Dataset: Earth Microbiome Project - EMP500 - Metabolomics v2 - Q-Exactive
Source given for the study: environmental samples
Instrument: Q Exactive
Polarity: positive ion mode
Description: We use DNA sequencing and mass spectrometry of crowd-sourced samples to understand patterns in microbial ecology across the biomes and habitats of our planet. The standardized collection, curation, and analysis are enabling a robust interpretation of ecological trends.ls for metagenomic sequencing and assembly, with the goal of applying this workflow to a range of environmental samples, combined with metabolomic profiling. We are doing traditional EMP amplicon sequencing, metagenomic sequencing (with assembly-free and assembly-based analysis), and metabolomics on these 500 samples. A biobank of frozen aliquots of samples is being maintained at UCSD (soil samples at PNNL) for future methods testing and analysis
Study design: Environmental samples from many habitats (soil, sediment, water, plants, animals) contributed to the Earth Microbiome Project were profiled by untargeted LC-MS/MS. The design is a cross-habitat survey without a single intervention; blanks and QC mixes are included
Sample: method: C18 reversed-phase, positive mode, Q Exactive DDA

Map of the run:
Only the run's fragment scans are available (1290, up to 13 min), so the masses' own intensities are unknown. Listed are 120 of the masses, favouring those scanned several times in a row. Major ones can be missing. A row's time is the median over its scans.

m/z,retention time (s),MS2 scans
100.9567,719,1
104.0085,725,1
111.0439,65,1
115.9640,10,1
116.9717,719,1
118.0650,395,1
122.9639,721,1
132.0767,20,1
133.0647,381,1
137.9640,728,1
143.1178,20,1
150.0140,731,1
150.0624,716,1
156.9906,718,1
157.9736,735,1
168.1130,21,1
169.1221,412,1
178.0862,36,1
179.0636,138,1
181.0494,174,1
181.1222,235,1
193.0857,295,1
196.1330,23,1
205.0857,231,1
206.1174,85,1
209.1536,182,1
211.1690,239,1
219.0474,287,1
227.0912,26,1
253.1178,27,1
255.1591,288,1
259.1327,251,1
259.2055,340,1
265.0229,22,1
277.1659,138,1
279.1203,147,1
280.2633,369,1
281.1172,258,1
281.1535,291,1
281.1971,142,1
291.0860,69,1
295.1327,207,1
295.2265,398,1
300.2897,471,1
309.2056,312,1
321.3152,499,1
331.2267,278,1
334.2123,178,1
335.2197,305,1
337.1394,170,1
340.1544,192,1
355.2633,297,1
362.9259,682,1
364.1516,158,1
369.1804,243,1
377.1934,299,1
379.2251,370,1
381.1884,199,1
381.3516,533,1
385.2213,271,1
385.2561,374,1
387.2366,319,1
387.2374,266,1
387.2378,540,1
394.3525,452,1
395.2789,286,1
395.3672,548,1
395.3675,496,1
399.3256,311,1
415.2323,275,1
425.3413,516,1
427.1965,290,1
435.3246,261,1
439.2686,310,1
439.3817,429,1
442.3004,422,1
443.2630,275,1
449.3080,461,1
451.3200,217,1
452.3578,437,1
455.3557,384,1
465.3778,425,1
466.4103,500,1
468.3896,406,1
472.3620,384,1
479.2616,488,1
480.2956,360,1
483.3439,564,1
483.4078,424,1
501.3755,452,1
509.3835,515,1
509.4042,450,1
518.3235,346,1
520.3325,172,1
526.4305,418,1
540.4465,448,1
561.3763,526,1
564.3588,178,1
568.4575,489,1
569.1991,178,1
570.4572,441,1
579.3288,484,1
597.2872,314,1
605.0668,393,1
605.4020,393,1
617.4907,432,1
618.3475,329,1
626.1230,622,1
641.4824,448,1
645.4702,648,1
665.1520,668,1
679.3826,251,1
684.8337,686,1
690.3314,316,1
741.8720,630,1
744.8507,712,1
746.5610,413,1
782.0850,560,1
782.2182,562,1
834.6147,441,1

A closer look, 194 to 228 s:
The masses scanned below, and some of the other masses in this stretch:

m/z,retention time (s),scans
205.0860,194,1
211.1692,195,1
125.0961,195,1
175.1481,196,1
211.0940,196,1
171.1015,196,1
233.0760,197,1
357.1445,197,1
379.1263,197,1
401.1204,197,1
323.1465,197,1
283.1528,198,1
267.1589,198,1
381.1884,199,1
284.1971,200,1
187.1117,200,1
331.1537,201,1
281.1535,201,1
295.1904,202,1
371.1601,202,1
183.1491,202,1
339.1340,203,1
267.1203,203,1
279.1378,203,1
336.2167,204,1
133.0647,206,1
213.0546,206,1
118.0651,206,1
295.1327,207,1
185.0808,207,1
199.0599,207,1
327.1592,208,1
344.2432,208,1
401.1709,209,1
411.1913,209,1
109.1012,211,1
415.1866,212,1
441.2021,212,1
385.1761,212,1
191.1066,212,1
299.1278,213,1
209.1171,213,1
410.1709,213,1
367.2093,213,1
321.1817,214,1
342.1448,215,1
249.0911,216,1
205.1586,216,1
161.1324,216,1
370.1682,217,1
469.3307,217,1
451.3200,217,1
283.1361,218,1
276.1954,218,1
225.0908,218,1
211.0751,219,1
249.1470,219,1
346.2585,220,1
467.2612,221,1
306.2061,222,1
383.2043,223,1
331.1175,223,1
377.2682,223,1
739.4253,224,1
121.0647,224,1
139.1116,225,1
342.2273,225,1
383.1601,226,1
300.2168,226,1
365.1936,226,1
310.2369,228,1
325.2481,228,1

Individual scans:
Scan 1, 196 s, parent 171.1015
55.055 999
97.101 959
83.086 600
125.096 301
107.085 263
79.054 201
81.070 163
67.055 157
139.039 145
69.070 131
Composition C9H15O3+; not identified further. Confidence 1.00.
Fragment ions:
55.055 = C4H7+
67.055 = C5H7+
69.070 = C5H9+
79.054 = C6H7+ (C3H8O3 lost)
81.070 = C6H9+ (C3H6O3 lost)
83.086 = C6H11+ (C3H4O3 lost)
97.101 = C7H13+ (C2H2O3 lost)
107.085 = C8H11+ (CH2O2 + H2O lost)
125.096 = C8H13O+ (CH2O2 lost)

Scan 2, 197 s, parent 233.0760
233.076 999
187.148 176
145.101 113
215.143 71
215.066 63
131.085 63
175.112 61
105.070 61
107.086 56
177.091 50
Neutral losses: H2O to 215.066. By mass alone: 145.101 C11H13+, 131.085 C10H11+, 107.086 C8H11+, 105.070 C8H9+. Formula: undetermined. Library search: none.

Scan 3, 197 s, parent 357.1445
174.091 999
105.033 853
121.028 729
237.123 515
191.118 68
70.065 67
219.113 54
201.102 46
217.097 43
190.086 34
Likely formula C19H20N2O5 ([M+H]+, ion C19H21N2O5+). Confidence 0.99. Likely class: Benzene and substituted derivatives.
Chance of each structure for C19H20N2O5 [M+H]+:
O=C(NCCCC(NC(=O)c1ccc(O)cc1)C(=O)O)c1ccccc1 (in silico): 7%
O=C(NCCCC(NC(=O)c1ccccc1)C(=O)O)c1ccc(O)cc1 (in silico): 5%
O=C(NCCCC(NC(=O)c1ccccc1O)C(=O)O)c1ccccc1 (in silico): 4%
none of these: 84%
Fragment ions:
70.065 = C4H8N+
105.033 = C7H5O+
121.028 = C7H5O2+
174.091 = C11H12NO+
191.118 = C11H15N2O+
201.102 = C12H13N2O+
217.097 = C12H13N2O2+
219.113 = C12H15N2O2+
237.123 = C12H17N2O3+

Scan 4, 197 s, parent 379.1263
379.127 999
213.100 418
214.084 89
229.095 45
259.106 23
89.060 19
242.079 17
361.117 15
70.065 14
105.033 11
Comes out with scan 3, and the two masses fit one molecule, C19H20N2O5, as [M+H]+ there and [M+Na]+ here. So this ion is probably C19H20N2NaO5+.
Fragment ions:
213.100 = C11H14N2NaO+
214.084 = C11H13NNaO2+
229.095 = C11H14N2NaO2+
259.106 = C12H16N2NaO3+
379.127 = C19H20N2NaO5+ precursor

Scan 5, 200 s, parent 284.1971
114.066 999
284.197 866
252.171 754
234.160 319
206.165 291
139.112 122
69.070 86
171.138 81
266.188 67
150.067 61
Likely formula C14H25N3O3 ([M+H]+, ion C14H26N3O3+). Confidence 0.96.
Fragment ions:
69.070 = C5H9+
114.066 = C4H8N3O+
139.112 = C9H15O+
150.067 = C7H8N3O+
171.138 = C10H19O2+
206.165 = C12H20N3+ (C2H6O3 lost)
234.160 = C13H20N3O+
252.171 = C13H22N3O2+ (CH4O lost)
284.197 = C14H26N3O3+ precursor

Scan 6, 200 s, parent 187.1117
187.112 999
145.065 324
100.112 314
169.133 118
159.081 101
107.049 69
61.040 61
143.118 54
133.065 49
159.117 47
Composition C13H15O+; not identified further. Confidence 0.95.
Fragment ions:
107.049 = C7H7O+ (C6H8 lost)
133.065 = C9H9O+ (C4H6 lost)
145.065 = C10H9O+ (C3H6 lost)
159.081 = C11H11O+ (C2H4 lost)
159.117 = C12H15+ (CO lost)
187.112 = C13H15O+ precursor

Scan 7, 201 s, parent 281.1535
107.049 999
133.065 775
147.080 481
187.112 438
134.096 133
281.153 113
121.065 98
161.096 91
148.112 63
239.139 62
Composition C19H21O2+; not identified further. Confidence 0.95.
Fragment ions:
107.049 = C7H7O+
121.065 = C8H9O+
133.065 = C9H9O+
147.080 = C10H11O+
161.096 = C11H13O+
187.112 = C13H15O+ (C6H6O lost)
281.153 = C19H21O2+ precursor

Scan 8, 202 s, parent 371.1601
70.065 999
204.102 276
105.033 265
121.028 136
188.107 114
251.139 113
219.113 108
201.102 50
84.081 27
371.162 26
Likely formula C20H22N2O5 ([M+H]+, ion C20H23N2O5+). Confidence 0.97.
Fragment ions:
70.065 = C4H8N+
105.033 = C7H5O+
121.028 = C7H5O2+
188.107 = C12H14NO+
201.102 = C12H13N2O+
204.102 = C12H14NO2+
219.113 = C12H15N2O2+
251.139 = C13H19N2O3+
371.162 = C20H23N2O5+ precursor

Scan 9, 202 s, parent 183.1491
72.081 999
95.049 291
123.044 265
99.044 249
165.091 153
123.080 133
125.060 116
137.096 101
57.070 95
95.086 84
Likely formula C10H18N2O ([M+H]+, ion C10H19N2O+). Confidence 0.97.
Fragment ions:
57.070 = C4H9+
72.081 = C4H10N+
95.049 = C6H7O+ (C4H12N2 lost)
95.086 = C7H11+ (C3H8N2O lost)
123.080 = C8H11O+ (C2H8N2 lost)
137.096 = C9H13O+ (CH6N2 lost)

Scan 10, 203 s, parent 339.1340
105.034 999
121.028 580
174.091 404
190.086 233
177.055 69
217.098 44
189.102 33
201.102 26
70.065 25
Ion formula probably C15H25NaO5P+. Possibly formed in the source. Confidence 0.54.
Fragment ions:
105.034 = C7H5O+
121.028 = C7H5O2+
217.098 = C10H18O3P+

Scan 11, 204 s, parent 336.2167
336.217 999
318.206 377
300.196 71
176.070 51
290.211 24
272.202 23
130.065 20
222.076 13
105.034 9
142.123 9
Likely formula C19H29NO4 ([M+H]+, ion C19H30NO4+). Confidence 0.86.
Chance of each structure for C19H29NO4 [M+H]+:
Cinnabaramide A, CCCCCCC1C(=O)NC2(C(O)C3C=CCCC3)C(=O)OC12C: 28%
none of these: 72%
Fragment ions:
130.065 = C9H8N+
176.070 = C10H10NO2+
290.211 = C18H28NO2+ (CH2O2 lost)
300.196 = C19H26NO2+ (2 H2O lost)
318.206 = C19H28NO3+ (H2O lost)
336.217 = C19H30NO4+ precursor

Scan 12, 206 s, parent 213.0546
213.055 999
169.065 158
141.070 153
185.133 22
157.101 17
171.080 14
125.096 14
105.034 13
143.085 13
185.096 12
Ion formula probably C13H9O3+. This ion alone may not settle the call. Confidence 0.84.
Fragment ions:
105.034 = C7H5O+
141.070 = C11H9+ (C2O3 lost)
169.065 = C12H9O+ (CO2 lost)
213.055 = C13H9O3+ precursor

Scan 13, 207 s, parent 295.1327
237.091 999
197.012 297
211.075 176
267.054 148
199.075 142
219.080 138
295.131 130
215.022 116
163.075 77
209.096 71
Composition C19H19O3+; not identified further. Confidence 1.00.
Fragment ions:
163.075 = C10H11O2+
199.075 = C13H11O2+ (C6H8O lost)
209.096 = C15H13O+ (C4H6O2 lost)
211.075 = C14H11O2+ (C5H8O lost)
219.080 = C16H11O+ (C3H8O2 lost)
237.091 = C16H13O2+ (C3H6O lost)
295.131 = C19H19O3+ precursor

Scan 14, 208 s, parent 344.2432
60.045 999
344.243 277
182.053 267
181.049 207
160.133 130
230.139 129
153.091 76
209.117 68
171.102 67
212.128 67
Ion formula probably C18H34NO5+. Confidence 0.54.
Fragment ions:
60.045 = C2H6NO+
153.091 = C9H13O2+
160.133 = C8H18NO2+
171.102 = C9H15O3+
181.049 = C9H9O4+
212.128 = C11H18NO3+
230.139 = C11H20NO4+
344.243 = C18H34NO5+ precursor

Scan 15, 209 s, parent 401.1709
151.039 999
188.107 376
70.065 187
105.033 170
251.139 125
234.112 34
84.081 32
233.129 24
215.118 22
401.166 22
Likely formula C21H24N2O6 ([M+H]+, ion C21H25N2O6+). Confidence 0.99.
Fragment ions:
70.065 = C4H8N+
105.033 = C7H5O+
151.039 = C8H7O3+
188.107 = C12H14NO+
251.139 = C13H19N2O3+
401.166 = C21H25N2O6+ precursor

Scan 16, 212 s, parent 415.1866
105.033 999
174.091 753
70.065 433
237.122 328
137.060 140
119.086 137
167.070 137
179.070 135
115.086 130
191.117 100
By mass alone: 167.070 C9H11O3+, 137.060 C8H9O2+, 115.086 C5H11N2O+, 70.065 C4H8N+. Often a marker: 70.065 (proline immonium); isomers are possible. Formula: undetermined. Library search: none.

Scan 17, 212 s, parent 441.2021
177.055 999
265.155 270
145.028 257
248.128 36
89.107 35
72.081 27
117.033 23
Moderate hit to Diferuloyl putrescine, COc1cc(C=CC(=O)NCCCCNC(=O)C=Cc2ccc(O)c(OC)c2)ccc1O; C24H28N2O6 as [M+H]+. The formula is firmer than the structure. Belongs to Benzenoids / Phenols.
Fragment ions:
117.033 = C8H5O+
145.028 = C9H5O2+
177.055 = C10H9O3+
248.128 = C14H18NO3+
265.155 = C14H21N2O3+

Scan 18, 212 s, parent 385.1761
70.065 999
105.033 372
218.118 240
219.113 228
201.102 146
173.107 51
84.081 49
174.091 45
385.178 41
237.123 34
Ion formula probably C21H25N2O5+. Confidence 0.58.
Fragment ions:
70.065 = C4H8N+
84.081 = C5H10N+
105.033 = C7H5O+
173.107 = C11H13N2+
174.091 = C11H12NO+
201.102 = C12H13N2O+
218.118 = C13H16NO2+
219.113 = C12H15N2O2+
385.178 = C21H25N2O5+ precursor

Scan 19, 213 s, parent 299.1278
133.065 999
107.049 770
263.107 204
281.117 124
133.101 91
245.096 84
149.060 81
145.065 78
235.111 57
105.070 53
Putatively Enterolactone (C18H18O4, [M+H]+): O=C1OCC(Cc2cccc(O)c2)C1Cc1cccc(O)c1.
Fragment ions:
105.070 = C8H9+
107.049 = C7H7O+ (*Cc1cccc(O)c1)
133.065 = C9H9O+
145.065 = C10H9O+
149.060 = C9H9O2+
235.111 = C17H15O+ (CH2O2 + H2O lost)
245.096 = C18H13O+ (3 H2O lost)
263.107 = C18H15O2+ (2 H2O lost)
281.117 = C18H17O3+ (H2O lost)

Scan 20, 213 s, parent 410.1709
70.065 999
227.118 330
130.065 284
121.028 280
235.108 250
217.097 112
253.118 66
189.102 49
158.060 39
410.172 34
Likely formula C22H23N3O5 ([M+H]+, ion C22H24N3O5+). Confidence 0.99.
Fragment ions:
70.065 = C4H8N+
121.028 = C7H5O2+
130.065 = C9H8N+
189.102 = C11H13N2O+
217.097 = C12H13N2O2+
227.118 = C14H15N2O+
235.108 = C12H15N2O3+
253.118 = C12H17N2O4+
410.172 = C22H24N3O5+ precursor

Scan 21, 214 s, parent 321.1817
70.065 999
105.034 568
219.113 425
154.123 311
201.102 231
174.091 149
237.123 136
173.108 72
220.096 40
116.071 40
Likely formula C17H24N2O4 ([M+H]+, ion C17H25N2O4+). Confidence 0.93.
Fragment ions:
70.065 = C4H8N+
105.034 = C7H5O+
154.123 = C9H16NO+
173.108 = C11H13N2+
174.091 = C11H12NO+
201.102 = C12H13N2O+
219.113 = C12H15N2O2+
237.123 = C12H17N2O3+ (C5H8O lost)

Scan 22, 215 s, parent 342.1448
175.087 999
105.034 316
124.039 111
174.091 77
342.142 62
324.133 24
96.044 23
Ion formula probably C18H20N3O4+. Confidence 0.66.
Fragment ions:
105.034 = C7H5O+
124.039 = C6H6NO2+
174.091 = C11H12NO+
175.087 = C10H11N2O+
342.142 = C18H20N3O4+ precursor

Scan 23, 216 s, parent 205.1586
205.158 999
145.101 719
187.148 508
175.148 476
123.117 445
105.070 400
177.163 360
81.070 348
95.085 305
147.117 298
Composition C14H21O+; not identified further. Confidence 1.00.
Fragment ions:
81.070 = C6H9+
95.085 = C7H11+
105.070 = C8H9+
123.117 = C9H15+ (C5H6O lost)
145.101 = C11H13+ (C3H8O lost)
147.117 = C11H15+ (C3H6O lost)
175.148 = C13H19+ (CH2O lost)
177.163 = C13H21+ (CO lost)
187.148 = C14H19+ (H2O lost)
205.158 = C14H21O+ precursor

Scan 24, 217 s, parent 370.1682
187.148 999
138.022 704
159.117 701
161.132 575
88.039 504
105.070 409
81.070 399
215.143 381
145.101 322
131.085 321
Likely formula C18H27NO5S ([M+H]+, ion C18H28NO5S+). Confidence 0.98. Likely class: Prenol lipids.
Fragment ions:
81.070 = C6H9+
88.039 = C3H6NO2+
105.070 = C8H9+
131.085 = C10H11+
138.022 = C3H8NO3S+
145.101 = C11H13+
159.117 = C12H15+
161.132 = C12H17+
187.148 = C14H19+
215.143 = C15H19O+

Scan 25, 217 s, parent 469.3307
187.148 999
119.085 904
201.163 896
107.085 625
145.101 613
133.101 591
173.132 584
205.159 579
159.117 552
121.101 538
Likely formula C30H44O4 ([M+H]+, ion C30H45O4+). Confidence 0.80. Likely class: Prenol lipids.
Chance of each structure for C30H44O4 [M+H]+:
CC1(C(=O)O)CCC2(C)CCC3(C)C(=C2C1)CC(=O)C1C2(C)CCC(=O)C(C)(C)C2CCC13C: 7%
CC1(C)CCC23CCC4(C)C(CCC5C6(C)CC(=O)C(=O)C(C)(C)C6CCC54C)C2C1OC3=O: 3%
none of these: 90%
Fragment ions:
107.085 = C8H11+
119.085 = C9H11+
121.101 = C9H13+
133.101 = C10H13+
145.101 = C11H13+
159.117 = C12H15+
173.132 = C13H17+
187.148 = C14H19+
201.163 = C15H21+
205.159 = C14H21O+

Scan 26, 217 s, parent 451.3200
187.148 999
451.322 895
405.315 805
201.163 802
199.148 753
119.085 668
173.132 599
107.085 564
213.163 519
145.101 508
Comes out with scan 25, and the two masses fit one molecule, C30H44O4, as [M+H]+ there and [M+H-H2O]+ here. So this ion is probably C30H43O3+.
Fragment ions:
107.085 = C8H11+
119.085 = C9H11+
145.101 = C11H13+
173.132 = C13H17+
187.148 = C14H19+
199.148 = C15H19+
201.163 = C15H21+
213.163 = C16H21+
405.315 = C29H41O+ (CH2O2 lost)
451.322 = C30H43O3+ precursor

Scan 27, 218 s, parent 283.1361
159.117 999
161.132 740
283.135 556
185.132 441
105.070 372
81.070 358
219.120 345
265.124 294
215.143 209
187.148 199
Composition C15H23O3S+; not identified further. Confidence 0.99.
Fragment ions:
81.070 = C6H9+
105.070 = C8H9+
159.117 = C12H15+
161.132 = C12H17+
185.132 = C14H17+
187.148 = C14H19+ (CH4O3S lost)
215.143 = C15H19O+
219.120 = C14H19S+ (CH2O2 + H2O lost)
283.135 = C15H23O3S+ precursor

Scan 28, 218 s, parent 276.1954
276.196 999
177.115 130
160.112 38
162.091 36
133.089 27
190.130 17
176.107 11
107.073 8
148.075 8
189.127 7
Ion formula probably C17H26NO2+. Confidence 0.71.
Fragment ions:
148.075 = C9H10NO+
160.112 = C11H14N+
162.091 = C10H12NO+
176.107 = C11H14NO+
189.127 = C13H17O+ (C4H9NO lost)
276.196 = C17H26NO2+ precursor

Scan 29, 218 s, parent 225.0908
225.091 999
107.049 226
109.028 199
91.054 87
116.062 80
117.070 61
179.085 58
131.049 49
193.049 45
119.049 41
The ion is best explained as C15H13O2+.
Fragment ions:
91.054 = C7H7+
107.049 = C7H7O+
109.028 = C6H5O2+
116.062 = C9H8+•
117.070 = C9H9+
119.049 = C8H7O+
131.049 = C9H7O+ (C6H6O lost)
179.085 = C14H11+ (CH2O2 lost)
225.091 = C15H13O2+ precursor

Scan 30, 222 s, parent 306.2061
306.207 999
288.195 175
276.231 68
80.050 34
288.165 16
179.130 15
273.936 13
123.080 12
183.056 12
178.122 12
Likely formula C18H27NO3 ([M+H]+, ion C18H28NO3+). Confidence 0.75.
Fragment ions:
80.050 = C5H6N+
123.080 = C8H11O+
178.122 = C11H16NO+
288.195 = C18H26NO2+ (H2O lost)
306.207 = C18H28NO3+ precursor

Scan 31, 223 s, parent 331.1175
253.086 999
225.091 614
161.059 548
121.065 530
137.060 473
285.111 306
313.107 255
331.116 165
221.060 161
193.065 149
Likely formula C18H18O6 ([M+H]+, ion C18H19O6+). Confidence 0.96.
Chance of each structure for C18H18O6 [M+H]+:
Ficusal, COc1cc(C2Oc3c(OC)cc(C=O)cc3C2CO)ccc1O: 29%
COc1cc(O)cc(C2Oc3c(OC)cc(C=O)cc3C2CO)c1: 5%
3,4-bis(4-hydroxy-3-methoxyphenyl)oxolan-2-one, COc1cc(C2COC(=O)C2c2ccc(O)c(OC)c2)ccc1O: 5%
none of these: 61%
Fragment ions:
121.065 = C8H9O+
137.060 = C8H9O2+
161.059 = C10H9O2+
193.065 = C14H9O+
221.060 = C15H9O2+
225.091 = C15H13O2+
253.086 = C16H13O3+ (C2H6O3 lost)
285.111 = C17H17O4+ (CH2O2 lost)
313.107 = C18H17O5+ (H2O lost)
331.116 = C18H19O6+ precursor

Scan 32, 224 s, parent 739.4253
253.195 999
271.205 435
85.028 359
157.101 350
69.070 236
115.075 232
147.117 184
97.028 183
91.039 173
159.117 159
Likely formula C39H62O13 ([M+H]+, ion C39H63O13+). Confidence 0.86. Likely class: Steroids and steroid derivatives.
Chance of each structure:
Melongoside F, CC1CCC2(OC1)OC1CC3C4CC=C5CC(OC6OC(CO)C(O)C(O)C6OC6OC(CO)C(O)C(O)C6O)CCC5(C)C4CCC3(C)C1C2C as [M+H]+: 10%
Funkioside C, CC1CCC2(OC1)OC1CC3C4CC=C5CC(OC6OC(CO)C(OC7OC(CO)C(O)C(O)C7O)C(O)C6O)CCC5(C)C4CCC3(C)C1C2C as [M+H]+: 5%
CC(CCC1(O)OC2CC3C4CC=C5CC(OC6OC(CO)C(O)C(O)C6O)CCC5(C)C4CCC3(C)C2C1C)COC1OC(CO)C(O)C(O)C1O as [M+H-H2O]+: 5%
none of these: 80%
Fragment ions:
69.070 = C5H9+
85.028 = C4H5O2+
91.039 = C3H7O3+
97.028 = C5H5O2+
115.075 = C6H11O2+
147.117 = C11H15+
157.101 = C12H13+
159.117 = C12H15+
253.195 = C19H25+
271.205 = C19H27O+

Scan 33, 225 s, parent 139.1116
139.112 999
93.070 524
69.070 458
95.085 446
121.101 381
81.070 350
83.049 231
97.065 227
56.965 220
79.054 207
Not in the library, but it fragments like Perillaldehyde (C=C(C)C1CC=C(C=O)CC1) offset by -12.0000 = -C. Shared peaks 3, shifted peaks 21. So [M+H]+ of C9H14O. The link is tentative.
Fragment ions:
69.070 = C5H9+ (C4H6O lost)
79.054 = C6H7+ (C3H8O lost)
81.070 = C6H9+ (C3H6O lost)
83.049 = C5H7O+ (C4H8 lost)
93.070 = C7H9+ (C2H6O lost)
95.085 = C7H11+ (C2H4O lost)
97.065 = C6H9O+ (C3H6 lost)
121.101 = C9H13+ (H2O lost)
139.112 = C9H15O+ precursor

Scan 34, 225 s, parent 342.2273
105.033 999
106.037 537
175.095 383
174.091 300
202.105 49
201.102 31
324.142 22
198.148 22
Likely formula C18H31NO5 ([M+H]+, ion C18H32NO5+). A better scan would help confirm this. Confidence 0.91.
Fragment ions:
105.033 = C7H5O+
174.091 = C11H12NO+

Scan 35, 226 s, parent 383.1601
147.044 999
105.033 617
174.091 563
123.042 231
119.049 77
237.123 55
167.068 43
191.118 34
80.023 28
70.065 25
Likely formula C21H22N2O5 ([M+H]+, ion C21H23N2O5+). Confidence 0.98.
Chance of each structure for C21H22N2O5 [M+H]+:
O=C(C=Cc1ccc(O)cc1)NC(CCCNC(=O)c1ccccc1)C(=O)O (in silico): 8%
O=C(C=Cc1ccc(O)cc1)NCCCC(NC(=O)c1ccccc1)C(=O)O (in silico): 7%
none of these: 85%
Fragment ions:
105.033 = C7H5O+
119.049 = C8H7O+
147.044 = C9H7O2+
174.091 = C11H12NO+
237.123 = C12H17N2O3+

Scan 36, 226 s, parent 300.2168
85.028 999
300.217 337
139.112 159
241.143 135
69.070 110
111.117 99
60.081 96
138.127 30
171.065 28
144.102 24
acylcarnitine; CAR 9:1; C16H29NO4; [M+H]+.
Fragment ions:
60.081 = C3H10N+
69.070 = C5H9+
85.028 = C4H5O2+
111.117 = C8H15+
139.112 = C9H15O+
241.143 = C13H21O4+ (C3H9N lost)
300.217 = C16H30NO4+ precursor

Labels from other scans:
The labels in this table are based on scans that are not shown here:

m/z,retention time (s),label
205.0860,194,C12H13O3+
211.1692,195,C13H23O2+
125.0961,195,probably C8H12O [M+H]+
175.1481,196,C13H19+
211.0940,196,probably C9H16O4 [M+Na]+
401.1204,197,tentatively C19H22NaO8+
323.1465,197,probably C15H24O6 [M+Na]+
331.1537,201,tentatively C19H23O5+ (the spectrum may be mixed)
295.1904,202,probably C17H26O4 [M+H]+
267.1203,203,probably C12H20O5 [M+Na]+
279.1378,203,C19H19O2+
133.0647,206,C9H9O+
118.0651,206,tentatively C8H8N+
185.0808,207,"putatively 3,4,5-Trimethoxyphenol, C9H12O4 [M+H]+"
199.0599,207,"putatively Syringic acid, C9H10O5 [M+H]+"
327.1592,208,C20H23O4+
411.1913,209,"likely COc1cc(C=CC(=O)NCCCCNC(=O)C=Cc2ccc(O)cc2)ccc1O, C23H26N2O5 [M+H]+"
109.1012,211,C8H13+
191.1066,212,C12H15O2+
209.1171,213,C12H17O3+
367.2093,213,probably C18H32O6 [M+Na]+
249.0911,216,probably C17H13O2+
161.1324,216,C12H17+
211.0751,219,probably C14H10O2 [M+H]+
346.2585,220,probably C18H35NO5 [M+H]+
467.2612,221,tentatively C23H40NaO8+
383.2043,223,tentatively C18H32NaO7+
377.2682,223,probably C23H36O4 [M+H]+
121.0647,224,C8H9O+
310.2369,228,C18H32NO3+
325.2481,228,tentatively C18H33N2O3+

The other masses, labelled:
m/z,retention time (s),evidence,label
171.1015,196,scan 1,C9H15O3+
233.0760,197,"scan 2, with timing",probably [M+2Na-H]+ of the molecule that gives 211.0940 (C9H16O4)
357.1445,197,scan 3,probably C19H20N2O5 [M+H]+
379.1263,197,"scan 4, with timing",probably [M+Na]+ of the molecule that gives 357.1445 (C19H20N2O5)
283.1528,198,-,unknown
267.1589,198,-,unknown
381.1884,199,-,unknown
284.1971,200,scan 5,probably C14H25N3O3 [M+H]+
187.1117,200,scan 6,C13H15O+
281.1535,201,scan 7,C19H21O2+
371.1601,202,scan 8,probably C20H22N2O5 [M+H]+
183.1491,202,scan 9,probably C10H18N2O [M+H]+
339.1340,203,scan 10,tentatively C15H25NaO5P+
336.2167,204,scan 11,probably C19H29NO4 [M+H]+
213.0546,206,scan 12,tentatively C13H9O3+
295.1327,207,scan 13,C19H19O3+
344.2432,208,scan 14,tentatively C18H34NO5+
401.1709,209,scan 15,probably C21H24N2O6 [M+H]+
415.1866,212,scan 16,unknown
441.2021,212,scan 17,"tentatively Diferuloyl putrescine or an isomer, C24H28N2O6 [M+H]+"
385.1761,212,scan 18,tentatively C21H25N2O5+
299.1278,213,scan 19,"putatively Enterolactone, C18H18O4 [M+H]+"
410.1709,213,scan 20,probably C22H23N3O5 [M+H]+
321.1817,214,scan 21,probably C17H24N2O4 [M+H]+
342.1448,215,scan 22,tentatively C18H20N3O4+
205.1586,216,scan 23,C14H21O+
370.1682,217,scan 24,probably C18H27NO5S [M+H]+
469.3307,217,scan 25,probably C30H44O4 [M+H]+
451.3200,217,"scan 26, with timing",probably [M+H-H2O]+ of the molecule that gives 469.3307 (C30H44O4)
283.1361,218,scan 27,C15H23O3S+
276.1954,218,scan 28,tentatively C17H26NO2+
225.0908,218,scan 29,C15H13O2+
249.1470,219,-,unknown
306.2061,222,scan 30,probably C18H27NO3 [M+H]+
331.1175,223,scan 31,probably C18H18O6 [M+H]+
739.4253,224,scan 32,probably C39H62O13 [M+H]+
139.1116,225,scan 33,probably C9H14O [M+H]+
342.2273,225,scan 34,probably C18H31NO5 [M+H]+
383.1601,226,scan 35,probably C21H22N2O5 [M+H]+
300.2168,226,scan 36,"CAR 9:1, C16H29NO4 [M+H]+"
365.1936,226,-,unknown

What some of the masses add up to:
- At 196 s, 2 masses probably come from one molecule, C9H16O4: 211.0940 [M+Na]+ and 233.0760 [M+2Na-H]+.
- At 197 s, 2 masses probably come from one molecule, C19H20N2O5: 357.1445 [M+H]+ and 379.1263 [M+Na]+.
- At 217 s, 2 masses probably come from one molecule, C30H44O4: 469.3307 [M+H]+ and 451.3200 [M+H-H2O]+.